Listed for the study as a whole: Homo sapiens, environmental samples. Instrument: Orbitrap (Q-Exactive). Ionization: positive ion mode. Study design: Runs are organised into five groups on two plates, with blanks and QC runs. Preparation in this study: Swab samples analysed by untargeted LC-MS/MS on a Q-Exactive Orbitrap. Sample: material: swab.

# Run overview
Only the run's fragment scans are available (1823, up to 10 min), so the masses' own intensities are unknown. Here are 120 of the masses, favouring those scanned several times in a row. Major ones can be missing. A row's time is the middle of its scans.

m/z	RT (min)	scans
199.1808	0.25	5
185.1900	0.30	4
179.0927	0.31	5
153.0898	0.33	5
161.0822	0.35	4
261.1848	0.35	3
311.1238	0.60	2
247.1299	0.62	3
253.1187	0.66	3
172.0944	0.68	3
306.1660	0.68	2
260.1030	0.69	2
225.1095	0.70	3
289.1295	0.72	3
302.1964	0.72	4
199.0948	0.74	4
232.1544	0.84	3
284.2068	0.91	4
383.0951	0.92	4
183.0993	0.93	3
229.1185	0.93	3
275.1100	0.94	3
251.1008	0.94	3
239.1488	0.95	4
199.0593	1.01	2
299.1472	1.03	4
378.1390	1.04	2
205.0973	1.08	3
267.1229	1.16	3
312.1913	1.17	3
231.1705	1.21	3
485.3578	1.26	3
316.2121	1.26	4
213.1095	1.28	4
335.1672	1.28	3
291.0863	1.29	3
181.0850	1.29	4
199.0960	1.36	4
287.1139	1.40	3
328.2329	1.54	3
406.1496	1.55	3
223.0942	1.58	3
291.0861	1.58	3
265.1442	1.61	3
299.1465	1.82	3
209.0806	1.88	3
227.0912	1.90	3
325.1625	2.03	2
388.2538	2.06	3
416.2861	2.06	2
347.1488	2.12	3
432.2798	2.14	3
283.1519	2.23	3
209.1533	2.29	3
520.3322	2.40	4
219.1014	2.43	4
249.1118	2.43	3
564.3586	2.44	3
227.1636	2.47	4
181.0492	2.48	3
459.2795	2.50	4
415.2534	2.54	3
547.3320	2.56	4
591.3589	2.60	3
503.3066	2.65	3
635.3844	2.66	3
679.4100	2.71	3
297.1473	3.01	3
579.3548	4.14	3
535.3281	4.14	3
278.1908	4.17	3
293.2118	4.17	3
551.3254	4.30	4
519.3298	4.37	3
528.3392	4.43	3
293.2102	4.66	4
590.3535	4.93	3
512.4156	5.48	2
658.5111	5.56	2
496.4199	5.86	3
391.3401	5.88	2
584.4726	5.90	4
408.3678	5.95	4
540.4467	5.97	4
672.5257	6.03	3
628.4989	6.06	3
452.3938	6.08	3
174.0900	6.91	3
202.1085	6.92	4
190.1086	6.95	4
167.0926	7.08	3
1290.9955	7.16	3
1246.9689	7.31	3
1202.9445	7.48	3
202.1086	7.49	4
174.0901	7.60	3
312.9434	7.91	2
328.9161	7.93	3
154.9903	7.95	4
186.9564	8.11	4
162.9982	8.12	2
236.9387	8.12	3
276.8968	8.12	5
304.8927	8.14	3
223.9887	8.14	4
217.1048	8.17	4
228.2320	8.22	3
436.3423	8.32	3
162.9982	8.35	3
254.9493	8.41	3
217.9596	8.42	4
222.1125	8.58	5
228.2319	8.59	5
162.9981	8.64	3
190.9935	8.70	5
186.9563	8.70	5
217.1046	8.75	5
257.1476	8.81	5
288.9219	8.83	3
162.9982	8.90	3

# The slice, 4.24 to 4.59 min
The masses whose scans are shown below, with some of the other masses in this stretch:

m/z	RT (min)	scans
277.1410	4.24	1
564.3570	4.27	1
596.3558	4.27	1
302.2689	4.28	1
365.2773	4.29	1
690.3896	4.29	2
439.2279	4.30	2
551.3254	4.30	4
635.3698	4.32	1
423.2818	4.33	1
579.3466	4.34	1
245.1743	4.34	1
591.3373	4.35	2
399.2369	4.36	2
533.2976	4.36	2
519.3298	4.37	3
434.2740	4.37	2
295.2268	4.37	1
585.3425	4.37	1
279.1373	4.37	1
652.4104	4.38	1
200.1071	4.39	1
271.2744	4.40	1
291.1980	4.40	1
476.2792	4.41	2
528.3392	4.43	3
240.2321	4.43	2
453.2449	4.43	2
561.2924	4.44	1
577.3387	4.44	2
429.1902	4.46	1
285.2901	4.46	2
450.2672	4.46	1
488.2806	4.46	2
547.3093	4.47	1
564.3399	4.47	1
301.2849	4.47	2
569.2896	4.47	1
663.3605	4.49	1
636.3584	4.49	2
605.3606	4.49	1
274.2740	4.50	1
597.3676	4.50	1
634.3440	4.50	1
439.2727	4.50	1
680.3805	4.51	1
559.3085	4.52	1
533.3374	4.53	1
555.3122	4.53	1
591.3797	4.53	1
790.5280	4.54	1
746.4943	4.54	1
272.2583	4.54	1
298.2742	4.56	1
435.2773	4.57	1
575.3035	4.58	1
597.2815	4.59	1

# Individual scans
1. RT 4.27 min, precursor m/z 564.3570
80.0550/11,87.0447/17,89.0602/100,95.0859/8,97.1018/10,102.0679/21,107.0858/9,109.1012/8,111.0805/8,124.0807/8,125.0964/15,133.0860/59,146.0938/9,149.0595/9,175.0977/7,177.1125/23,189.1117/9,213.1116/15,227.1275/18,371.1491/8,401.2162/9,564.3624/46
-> Likely dodecaethylene glycol, OCCOCCOCCOCCOCCOCCOCCOCCOCCOCCOCCOCCO (C24H50O13, [M+NH4]+). Estimated probability 0.82.
Fragment ions:
- m/z 87.0447 C4H7O2+
- m/z 89.0602 C4H9O2+ (*CCOCCO)
- m/z 95.0859 C7H11+
- m/z 97.1018 C7H13+
- m/z 107.0858 C8H11+
- m/z 109.1012 C8H13+
- m/z 111.0805 C7H11O+
- m/z 125.0964 C8H13O+
- m/z 149.0595 C9H9O2+
- m/z 175.0977 C8H15O4+
- m/z 177.1125 C8H17O4+ (*CCOCCOCCOCCO)
- m/z 189.1117 C9H17O4+
- m/z 213.1116 C11H17O4+
- m/z 227.1275 C12H19O4+
- m/z 564.3624 C24H54NO13+ (precursor)
Ranked candidates for C24H50O13 [M+NH4]+:
- dodecaethylene glycol, OCCOCCOCCOCCOCCOCCOCCOCCOCCOCCOCCOCCO (82%)
- other (18%)

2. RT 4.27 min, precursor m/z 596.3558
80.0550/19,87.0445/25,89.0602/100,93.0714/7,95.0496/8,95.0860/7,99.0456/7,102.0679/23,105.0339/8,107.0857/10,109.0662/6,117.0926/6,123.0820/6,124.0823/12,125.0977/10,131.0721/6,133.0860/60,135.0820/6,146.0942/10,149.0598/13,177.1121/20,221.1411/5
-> By mass alone: 107.0857 C8H11+, 95.0860 C7H11+, 95.0496 C6H7O+, 89.0602 C4H9O2+, 87.0445 C4H7O2+.

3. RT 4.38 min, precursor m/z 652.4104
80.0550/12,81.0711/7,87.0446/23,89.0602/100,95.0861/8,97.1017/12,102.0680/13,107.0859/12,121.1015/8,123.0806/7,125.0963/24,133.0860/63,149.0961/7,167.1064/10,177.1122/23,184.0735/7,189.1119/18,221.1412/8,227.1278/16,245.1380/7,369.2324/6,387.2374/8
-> Likely HO-PEG14-OH, OCCOCCOCCOCCOCCOCCOCCOCCOCCOCCOCCOCCOCCOCCO (C28H58O15, [M+NH4]+). Estimated probability 0.83. Likely class: Organooxygen compounds.
Fragment ions:
- m/z 87.0446 C4H7O2+
- m/z 89.0602 C4H9O2+ (*CCOCCO)
- m/z 95.0861 C7H11+
- m/z 97.1017 C7H13+
- m/z 107.0859 C8H11+
- m/z 121.1015 C9H13+
- m/z 123.0806 C8H11O+
- m/z 125.0963 C8H13O+
- m/z 149.0961 C10H13O+
- m/z 167.1064 C10H15O2+
- m/z 177.1122 C8H17O4+ (*CCOCCOCCOCCO)
- m/z 189.1119 C9H17O4+
- m/z 227.1278 C12H19O4+
- m/z 245.1380 C12H21O5+
Ranked candidates for C28H58O15 [M+NH4]+:
- HO-PEG14-OH, OCCOCCOCCOCCOCCOCCOCCOCCOCCOCCOCCOCCOCCOCCO (83%)
- other (17%)

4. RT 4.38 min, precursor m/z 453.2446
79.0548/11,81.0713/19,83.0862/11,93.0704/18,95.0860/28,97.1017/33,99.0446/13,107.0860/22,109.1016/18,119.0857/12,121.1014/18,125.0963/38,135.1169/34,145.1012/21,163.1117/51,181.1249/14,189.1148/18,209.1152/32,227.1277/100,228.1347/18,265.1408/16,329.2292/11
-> The ion is C22H38NaO8+. Another ion of the same compound would help confirm this. Estimated probability 0.93.
Fragment ions:
- m/z 79.0548 C6H7+
- m/z 83.0862 C6H11+
- m/z 93.0704 C7H9+
- m/z 95.0860 C7H11+
- m/z 97.1017 C7H13+
- m/z 99.0446 C5H7O2+
- m/z 107.0860 C8H11+
- m/z 109.1016 C8H13+
- m/z 119.0857 C9H11+
- m/z 121.1014 C9H13+
- m/z 125.0963 C8H13O+
- m/z 135.1169 C10H15+
- m/z 145.1012 C11H13+
- m/z 163.1117 C11H15O+
- m/z 209.1152 C10H18NaO3+
- m/z 227.1277 C12H19O4+
- m/z 265.1408 C13H22NaO4+ (loss of C9H16O4)
- m/z 329.2292 C16H34NaO5+ (loss of C6H4O3)

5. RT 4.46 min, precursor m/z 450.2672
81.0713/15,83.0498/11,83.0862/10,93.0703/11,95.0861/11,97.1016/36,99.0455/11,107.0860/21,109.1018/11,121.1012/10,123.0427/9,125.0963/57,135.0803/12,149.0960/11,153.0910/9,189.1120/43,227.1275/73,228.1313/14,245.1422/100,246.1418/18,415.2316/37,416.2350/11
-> The ion is C21H40NO9+. Estimated probability 1.00.
Fragment ions:
- m/z 83.0498 C5H7O+
- m/z 83.0862 C6H11+
- m/z 93.0703 C7H9+
- m/z 95.0861 C7H11+
- m/z 97.1016 C7H13+
- m/z 107.0860 C8H11+
- m/z 109.1018 C8H13+
- m/z 121.1012 C9H13+
- m/z 125.0963 C8H13O+
- m/z 135.0803 C9H11O+
- m/z 149.0960 C10H13O+
- m/z 153.0910 C9H13O2+
- m/z 189.1120 C9H17O4+
- m/z 227.1275 C12H19O4+
- m/z 245.1422 C15H19NO2+•
- m/z 246.1418 C19H18+•
- m/z 415.2316 C21H35O8+ (loss of H2O + NH3)

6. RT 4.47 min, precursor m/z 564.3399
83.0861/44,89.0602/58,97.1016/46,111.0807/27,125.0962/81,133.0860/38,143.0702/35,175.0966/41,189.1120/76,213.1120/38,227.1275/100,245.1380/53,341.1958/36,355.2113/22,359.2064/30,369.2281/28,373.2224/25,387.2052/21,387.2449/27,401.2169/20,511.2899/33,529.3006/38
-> Tentative composition C27H50NO11+.
Fragment ions:
- m/z 83.0861 C6H11+
- m/z 89.0602 C4H9O2+
- m/z 97.1016 C7H13+
- m/z 111.0807 C7H11O+
- m/z 125.0962 C8H13O+
- m/z 143.0702 C7H11O3+
- m/z 175.0966 C8H15O4+
- m/z 189.1120 C9H17O4+
- m/z 213.1120 C11H17O4+
- m/z 227.1275 C12H19O4+
- m/z 245.1380 C12H21O5+
- m/z 341.1958 C18H29O6+
- m/z 355.2113 C19H31O6+
- m/z 359.2064 C18H31O7+
- m/z 369.2281 C20H33O6+ (loss of C7H17NO5)
- m/z 373.2224 C19H33O7+ (loss of C8H17NO4)
- m/z 401.2169 C20H33O8+ (loss of C7H17NO3)
- m/z 511.2899 C27H43O9+ (loss of 2 H2O + NH3)
- m/z 529.3006 C27H45O10+ (loss of H2O + NH3)

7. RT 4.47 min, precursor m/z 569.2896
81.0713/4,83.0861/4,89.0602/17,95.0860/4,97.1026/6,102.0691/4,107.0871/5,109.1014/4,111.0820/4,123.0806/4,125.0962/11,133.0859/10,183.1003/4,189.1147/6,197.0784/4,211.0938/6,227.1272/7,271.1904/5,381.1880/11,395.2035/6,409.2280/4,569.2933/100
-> By mass alone: 109.1014 C8H13+, 95.0860 C7H11+, 89.0602 C4H9O2+, 83.0861 C6H11+.

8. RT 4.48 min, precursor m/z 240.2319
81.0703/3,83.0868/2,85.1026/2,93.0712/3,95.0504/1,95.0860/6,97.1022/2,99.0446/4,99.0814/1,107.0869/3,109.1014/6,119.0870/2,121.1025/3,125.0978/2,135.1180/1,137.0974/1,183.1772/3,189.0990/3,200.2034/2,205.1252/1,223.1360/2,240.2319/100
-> Tentative composition C15H30NO+.

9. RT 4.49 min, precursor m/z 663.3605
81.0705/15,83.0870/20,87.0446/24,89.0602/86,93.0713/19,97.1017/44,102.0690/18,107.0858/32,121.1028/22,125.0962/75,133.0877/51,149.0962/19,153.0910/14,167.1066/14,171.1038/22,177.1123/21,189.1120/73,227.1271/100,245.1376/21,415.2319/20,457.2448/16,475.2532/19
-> Tentative composition C32H55O14+. This scan alone may not settle the call. Estimated probability 0.71.
Fragment ions:
- m/z 81.0705 C6H9+
- m/z 87.0446 C4H7O2+
- m/z 89.0602 C4H9O2+
- m/z 97.1017 C7H13+
- m/z 107.0858 C8H11+
- m/z 125.0962 C8H13O+
- m/z 149.0962 C10H13O+
- m/z 153.0910 C9H13O2+
- m/z 167.1066 C10H15O2+
- m/z 177.1123 C8H17O4+
- m/z 189.1120 C9H17O4+
- m/z 227.1271 C12H19O4+
- m/z 245.1376 C12H21O5+
- m/z 415.2319 C21H35O8+
- m/z 457.2448 C23H37O9+
- m/z 475.2532 C23H39O10+ (loss of C9H16O4)

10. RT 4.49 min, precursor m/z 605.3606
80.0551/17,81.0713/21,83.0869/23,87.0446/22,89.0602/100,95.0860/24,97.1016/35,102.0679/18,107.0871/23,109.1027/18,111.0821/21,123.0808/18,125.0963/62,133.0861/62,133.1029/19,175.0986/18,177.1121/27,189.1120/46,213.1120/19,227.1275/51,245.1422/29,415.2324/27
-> Tentative composition C29H53N2O11+. Another ion of the same compound would help confirm this. Estimated probability 0.66.
Fragment ions:
- m/z 87.0446 C4H7O2+
- m/z 89.0602 C4H9O2+
- m/z 95.0860 C7H11+
- m/z 97.1016 C7H13+
- m/z 123.0808 C8H11O+
- m/z 125.0963 C8H13O+
- m/z 175.0986 C11H13NO+•
- m/z 177.1121 C8H17O4+
- m/z 189.1120 C9H17O4+
- m/z 213.1120 C11H17O4+
- m/z 227.1275 C12H19O4+
- m/z 245.1422 C15H19NO2+•
- m/z 415.2324 C21H35O8+ (loss of C8H18N2O3)

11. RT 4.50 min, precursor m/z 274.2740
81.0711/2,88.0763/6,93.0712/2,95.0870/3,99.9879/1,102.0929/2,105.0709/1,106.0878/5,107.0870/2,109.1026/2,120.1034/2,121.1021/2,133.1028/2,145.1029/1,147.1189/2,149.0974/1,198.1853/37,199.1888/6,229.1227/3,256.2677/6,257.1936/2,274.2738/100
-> Tentative composition C16H36NO2+. This scan alone may not settle the call.

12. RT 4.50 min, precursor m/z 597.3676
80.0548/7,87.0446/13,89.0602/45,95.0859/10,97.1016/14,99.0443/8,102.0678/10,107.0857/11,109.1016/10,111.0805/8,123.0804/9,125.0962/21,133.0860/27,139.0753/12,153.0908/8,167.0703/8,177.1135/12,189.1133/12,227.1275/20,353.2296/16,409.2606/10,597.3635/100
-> By mass alone: 109.1016 C8H13+, 107.0857 C8H11+, 97.1016 C7H13+, 95.0859 C7H11+, 89.0602 C4H9O2+, 87.0446 C4H7O2+.

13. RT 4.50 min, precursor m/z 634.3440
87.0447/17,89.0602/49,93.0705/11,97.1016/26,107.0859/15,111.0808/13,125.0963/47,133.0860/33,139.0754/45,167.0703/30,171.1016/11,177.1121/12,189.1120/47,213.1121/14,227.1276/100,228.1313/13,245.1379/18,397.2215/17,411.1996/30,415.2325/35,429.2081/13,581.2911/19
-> Tentative composition C30H52NO13+. Estimated probability 0.69.
Fragment ions:
- m/z 87.0447 C4H7O2+
- m/z 89.0602 C4H9O2+
- m/z 93.0705 C7H9+
- m/z 97.1016 C7H13+
- m/z 107.0859 C8H11+
- m/z 111.0808 C7H11O+
- m/z 125.0963 C8H13O+
- m/z 139.0754 C8H11O2+
- m/z 167.0703 C9H11O3+
- m/z 171.1016 C9H15O3+
- m/z 177.1121 C8H17O4+
- m/z 189.1120 C9H17O4+
- m/z 213.1121 C11H17O4+
- m/z 227.1276 C12H19O4+
- m/z 245.1379 C12H21O5+
- m/z 397.2215 C21H33O7+
- m/z 411.1996 C21H31O8+
- m/z 415.2325 C21H35O8+

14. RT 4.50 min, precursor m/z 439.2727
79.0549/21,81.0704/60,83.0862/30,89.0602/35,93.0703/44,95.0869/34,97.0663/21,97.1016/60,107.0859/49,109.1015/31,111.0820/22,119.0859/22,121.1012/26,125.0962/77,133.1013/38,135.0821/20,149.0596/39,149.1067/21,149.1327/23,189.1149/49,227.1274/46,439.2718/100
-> By mass alone: 149.1327 C11H17+, 149.1067 C9H13N2+, 121.1012 C9H13+, 119.0859 C9H11+, 109.1015 C8H13+, 107.0859 C8H11+, 97.1016 C7H13+, 93.0703 C7H9+, 89.0602 C4H9O2+, 83.0862 C6H11+, 81.0704 C6H9+, 79.0549 C6H7+.

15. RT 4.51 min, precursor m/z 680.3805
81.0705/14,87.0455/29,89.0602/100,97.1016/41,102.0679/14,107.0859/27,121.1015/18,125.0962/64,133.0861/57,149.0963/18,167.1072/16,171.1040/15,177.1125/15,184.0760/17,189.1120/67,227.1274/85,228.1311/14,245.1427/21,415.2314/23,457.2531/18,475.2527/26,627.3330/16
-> Tentative composition C32H58NO14+. Estimated probability 0.81.
Fragment ions:
- m/z 81.0705 C6H9+
- m/z 89.0602 C4H9O2+
- m/z 97.1016 C7H13+
- m/z 107.0859 C8H11+
- m/z 121.1015 C9H13+
- m/z 125.0962 C8H13O+
- m/z 149.0963 C10H13O+
- m/z 167.1072 C10H15O2+
- m/z 171.1040 C12H13N+•
- m/z 177.1125 C8H17O4+
- m/z 184.0760 C12H10NO+
- m/z 189.1120 C9H17O4+
- m/z 227.1274 C12H19O4+
- m/z 245.1427 C15H19NO2+•
- m/z 415.2314 C21H35O8+
- m/z 475.2527 C23H39O10+

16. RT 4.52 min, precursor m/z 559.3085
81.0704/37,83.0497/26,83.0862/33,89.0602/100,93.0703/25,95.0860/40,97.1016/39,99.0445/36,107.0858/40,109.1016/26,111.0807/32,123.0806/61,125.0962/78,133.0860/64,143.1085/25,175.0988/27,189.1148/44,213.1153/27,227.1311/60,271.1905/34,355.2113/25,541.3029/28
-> By mass alone: 109.1016 C8H13+, 107.0858 C8H11+, 99.0445 C5H7O2+, 97.1016 C7H13+, 95.0860 C7H11+, 93.0703 C7H9+, 89.0602 C4H9O2+, 83.0862 C6H11+, 83.0497 C5H7O+, 81.0704 C6H9+.

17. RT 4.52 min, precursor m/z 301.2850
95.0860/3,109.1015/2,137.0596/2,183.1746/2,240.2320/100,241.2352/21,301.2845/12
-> [M+H]+ of C17H36N2O2; probably lauramidopropyl dimethylamine oxide, CCCCCCCCCCCC(=O)NCCC[N+](C)(C)[O-] or a near isomer. Estimated probability 0.76.
Fragment ions:
- m/z 240.2320 C15H30NO+ (loss of C2H7NO)
- m/z 301.2845 C17H37N2O2+ (precursor)

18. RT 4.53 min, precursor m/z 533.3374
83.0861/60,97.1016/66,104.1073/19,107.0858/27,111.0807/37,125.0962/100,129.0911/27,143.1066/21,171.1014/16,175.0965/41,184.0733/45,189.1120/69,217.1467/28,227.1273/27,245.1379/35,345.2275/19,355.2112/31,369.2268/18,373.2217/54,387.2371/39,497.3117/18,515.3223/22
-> By mass alone: 107.0858 C8H11+, 104.1073 C5H14NO+, 97.1016 C7H13+, 83.0861 C6H11+.

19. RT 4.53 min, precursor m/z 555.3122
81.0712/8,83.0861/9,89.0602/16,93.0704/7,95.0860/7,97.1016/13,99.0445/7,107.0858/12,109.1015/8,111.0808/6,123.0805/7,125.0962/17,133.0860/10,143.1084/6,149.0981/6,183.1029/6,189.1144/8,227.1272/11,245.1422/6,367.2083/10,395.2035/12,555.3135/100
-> Tentative composition C27H48NaO10+.
Fragment ions:
- m/z 83.0861 C6H11+
- m/z 89.0602 C4H9O2+
- m/z 93.0704 C7H9+
- m/z 95.0860 C7H11+
- m/z 97.1016 C7H13+
- m/z 99.0445 C5H7O2+
- m/z 107.0858 C8H11+
- m/z 109.1015 C8H13+
- m/z 111.0808 C7H11O+
- m/z 123.0805 C8H11O+
- m/z 125.0962 C8H13O+
- m/z 183.1029 C10H15O3+
- m/z 227.1272 C12H19O4+
- m/z 367.2083 C18H32NaO6+ (loss of C9H16O4)
- m/z 395.2035 C19H32NaO7+ (loss of C8H16O3)
- m/z 555.3135 C27H48NaO10+ (precursor)

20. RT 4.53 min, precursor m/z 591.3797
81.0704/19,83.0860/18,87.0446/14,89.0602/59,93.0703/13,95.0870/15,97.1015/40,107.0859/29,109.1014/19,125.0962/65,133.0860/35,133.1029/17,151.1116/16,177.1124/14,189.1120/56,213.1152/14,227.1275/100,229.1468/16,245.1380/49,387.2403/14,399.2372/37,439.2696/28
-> By mass alone: 109.1014 C8H13+, 107.0859 C8H11+, 97.1015 C7H13+, 93.0703 C7H9+, 89.0602 C4H9O2+, 87.0446 C4H7O2+, 83.0860 C6H11+, 81.0704 C6H9+.

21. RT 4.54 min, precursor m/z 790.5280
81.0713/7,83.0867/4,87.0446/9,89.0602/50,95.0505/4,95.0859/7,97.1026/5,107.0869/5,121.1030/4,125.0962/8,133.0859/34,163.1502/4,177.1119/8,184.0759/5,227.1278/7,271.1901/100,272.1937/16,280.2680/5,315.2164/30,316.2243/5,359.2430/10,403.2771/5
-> By mass alone: 95.0859 C7H11+, 89.0602 C4H9O2+, 87.0446 C4H7O2+.

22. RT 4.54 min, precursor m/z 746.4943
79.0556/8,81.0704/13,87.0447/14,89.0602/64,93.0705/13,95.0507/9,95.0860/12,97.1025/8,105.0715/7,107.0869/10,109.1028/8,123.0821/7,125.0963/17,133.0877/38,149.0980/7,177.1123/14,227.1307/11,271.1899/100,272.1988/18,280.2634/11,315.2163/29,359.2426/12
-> By mass alone: 95.0860 C7H11+, 93.0705 C7H9+, 89.0602 C4H9O2+, 87.0447 C4H7O2+, 81.0704 C6H9+.

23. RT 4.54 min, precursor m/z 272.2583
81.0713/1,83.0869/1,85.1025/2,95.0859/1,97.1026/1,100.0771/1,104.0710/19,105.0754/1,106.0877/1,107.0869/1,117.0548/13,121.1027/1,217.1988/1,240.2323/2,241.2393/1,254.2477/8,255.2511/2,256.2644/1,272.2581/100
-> C16H34NO2+; most likely C16H33NO2 as [M+H]+. No structure assigned. This scan alone may not settle the call. Estimated probability 0.87.
Fragment ions:
- m/z 95.0859 C7H11+
- m/z 104.0710 C4H10NO2+ (loss of C12H24)
- m/z 240.2323 C15H30NO+ (loss of CH4O)
- m/z 254.2477 C16H32NO+ (loss of H2O)
- m/z 272.2581 C16H34NO2+ (precursor)

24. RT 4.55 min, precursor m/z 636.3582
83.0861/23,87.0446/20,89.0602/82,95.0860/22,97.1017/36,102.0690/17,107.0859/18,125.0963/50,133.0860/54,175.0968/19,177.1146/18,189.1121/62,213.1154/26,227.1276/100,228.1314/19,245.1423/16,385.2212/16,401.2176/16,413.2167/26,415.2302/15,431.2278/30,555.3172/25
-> Tentative composition C30H54NO13+. Estimated probability 0.90.
Fragment ions:
- m/z 83.0861 C6H11+
- m/z 87.0446 C4H7O2+
- m/z 89.0602 C4H9O2+
- m/z 95.0860 C7H11+
- m/z 97.1017 C7H13+
- m/z 107.0859 C8H11+
- m/z 125.0963 C8H13O+
- m/z 175.0968 C8H15O4+
- m/z 177.1146 C11H15NO+•
- m/z 189.1121 C9H17O4+
- m/z 213.1154 C14H15NO+•
- m/z 227.1276 C12H19O4+
- m/z 245.1423 C15H19NO2+•
- m/z 385.2212 C20H33O7+
- m/z 401.2176 C20H33O8+
- m/z 413.2167 C21H33O8+
- m/z 431.2278 C21H35O9+
- m/z 555.3172 C29H47O10+

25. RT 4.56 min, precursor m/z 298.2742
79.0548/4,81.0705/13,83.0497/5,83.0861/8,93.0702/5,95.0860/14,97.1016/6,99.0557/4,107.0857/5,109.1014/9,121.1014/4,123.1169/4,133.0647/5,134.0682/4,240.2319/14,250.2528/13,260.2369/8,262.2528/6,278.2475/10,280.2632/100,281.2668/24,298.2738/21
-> The ion is C18H36NO2+. This scan alone may not settle the call. Estimated probability 0.97.
Fragment ions:
- m/z 81.0705 C6H9+
- m/z 83.0497 C5H7O+
- m/z 83.0861 C6H11+
- m/z 93.0702 C7H9+
- m/z 95.0860 C7H11+
- m/z 97.1016 C7H13+
- m/z 107.0857 C8H11+
- m/z 109.1014 C8H13+ (loss of C10H23NO2)
- m/z 121.1014 C9H13+
- m/z 240.2319 C15H30NO+ (loss of C3H6O)
- m/z 250.2528 C17H32N+ (loss of CH4O2)
- m/z 262.2528 C18H32N+ (loss of 2 H2O)
- m/z 280.2632 C18H34NO+ (loss of H2O)
- m/z 298.2738 C18H36NO2+ (precursor)

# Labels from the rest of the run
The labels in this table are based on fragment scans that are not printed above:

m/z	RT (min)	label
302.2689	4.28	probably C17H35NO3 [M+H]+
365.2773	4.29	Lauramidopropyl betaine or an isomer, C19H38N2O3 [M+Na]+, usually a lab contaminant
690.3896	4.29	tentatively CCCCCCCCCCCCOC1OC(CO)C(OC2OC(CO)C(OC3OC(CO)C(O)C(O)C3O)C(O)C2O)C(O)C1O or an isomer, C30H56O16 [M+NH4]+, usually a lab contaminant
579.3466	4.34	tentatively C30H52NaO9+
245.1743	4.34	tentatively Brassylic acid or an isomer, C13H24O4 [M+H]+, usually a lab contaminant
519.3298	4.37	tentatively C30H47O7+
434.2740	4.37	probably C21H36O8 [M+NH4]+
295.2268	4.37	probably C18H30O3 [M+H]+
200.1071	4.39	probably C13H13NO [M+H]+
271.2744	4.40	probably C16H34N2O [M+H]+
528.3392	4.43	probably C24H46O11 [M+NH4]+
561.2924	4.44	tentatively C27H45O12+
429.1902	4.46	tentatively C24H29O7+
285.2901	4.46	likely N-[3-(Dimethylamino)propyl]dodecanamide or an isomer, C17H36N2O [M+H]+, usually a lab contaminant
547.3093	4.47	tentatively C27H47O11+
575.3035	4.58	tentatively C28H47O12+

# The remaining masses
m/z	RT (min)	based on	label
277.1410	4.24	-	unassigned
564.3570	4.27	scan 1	likely dodecaethylene glycol, C24H50O13 [M+NH4]+, usually a lab contaminant
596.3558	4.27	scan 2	unassigned
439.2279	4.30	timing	probably [M+Na]+ of the molecule that gives 434.2740 (C21H36O8)
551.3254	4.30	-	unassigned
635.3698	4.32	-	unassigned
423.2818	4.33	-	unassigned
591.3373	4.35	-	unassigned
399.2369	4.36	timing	probably [M+H-H2O]+ of the molecule that gives 434.2740 (C21H36O8)
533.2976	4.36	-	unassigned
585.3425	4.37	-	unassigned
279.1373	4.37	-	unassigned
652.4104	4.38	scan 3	likely HO-PEG14-OH, C28H58O15 [M+NH4]+, usually a lab contaminant
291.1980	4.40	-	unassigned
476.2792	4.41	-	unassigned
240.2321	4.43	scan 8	tentatively C15H30NO+
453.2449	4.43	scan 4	probably C22H38NaO8+
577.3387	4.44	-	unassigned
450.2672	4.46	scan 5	C21H40NO9+
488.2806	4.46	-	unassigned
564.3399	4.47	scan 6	tentatively C27H50NO11+
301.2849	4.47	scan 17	likely lauramidopropyl dimethylamine oxide or an isomer, C17H36N2O2 [M+H]+, usually a lab contaminant
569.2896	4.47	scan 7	unassigned
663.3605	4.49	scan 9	tentatively C32H55O14+
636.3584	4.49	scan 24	tentatively C30H54NO13+
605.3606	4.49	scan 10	tentatively C29H53N2O11+
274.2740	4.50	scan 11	tentatively C16H36NO2+
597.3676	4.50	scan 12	unassigned
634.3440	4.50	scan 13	tentatively C30H52NO13+
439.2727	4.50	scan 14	unassigned
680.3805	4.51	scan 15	tentatively C32H58NO14+
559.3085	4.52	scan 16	unassigned
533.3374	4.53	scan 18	unassigned
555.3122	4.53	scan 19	tentatively C27H48NaO10+
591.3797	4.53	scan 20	unassigned
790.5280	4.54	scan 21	unassigned
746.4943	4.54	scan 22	unassigned
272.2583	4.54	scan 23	probably C16H33NO2 [M+H]+
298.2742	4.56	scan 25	probably C18H36NO2+
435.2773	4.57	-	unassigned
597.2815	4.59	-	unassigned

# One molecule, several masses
- At 4.37 min, 3 masses probably come from one molecule, C21H36O8: 434.2740 [M+NH4]+, 439.2279 [M+Na]+ and 399.2369 [M+H-H2O]+.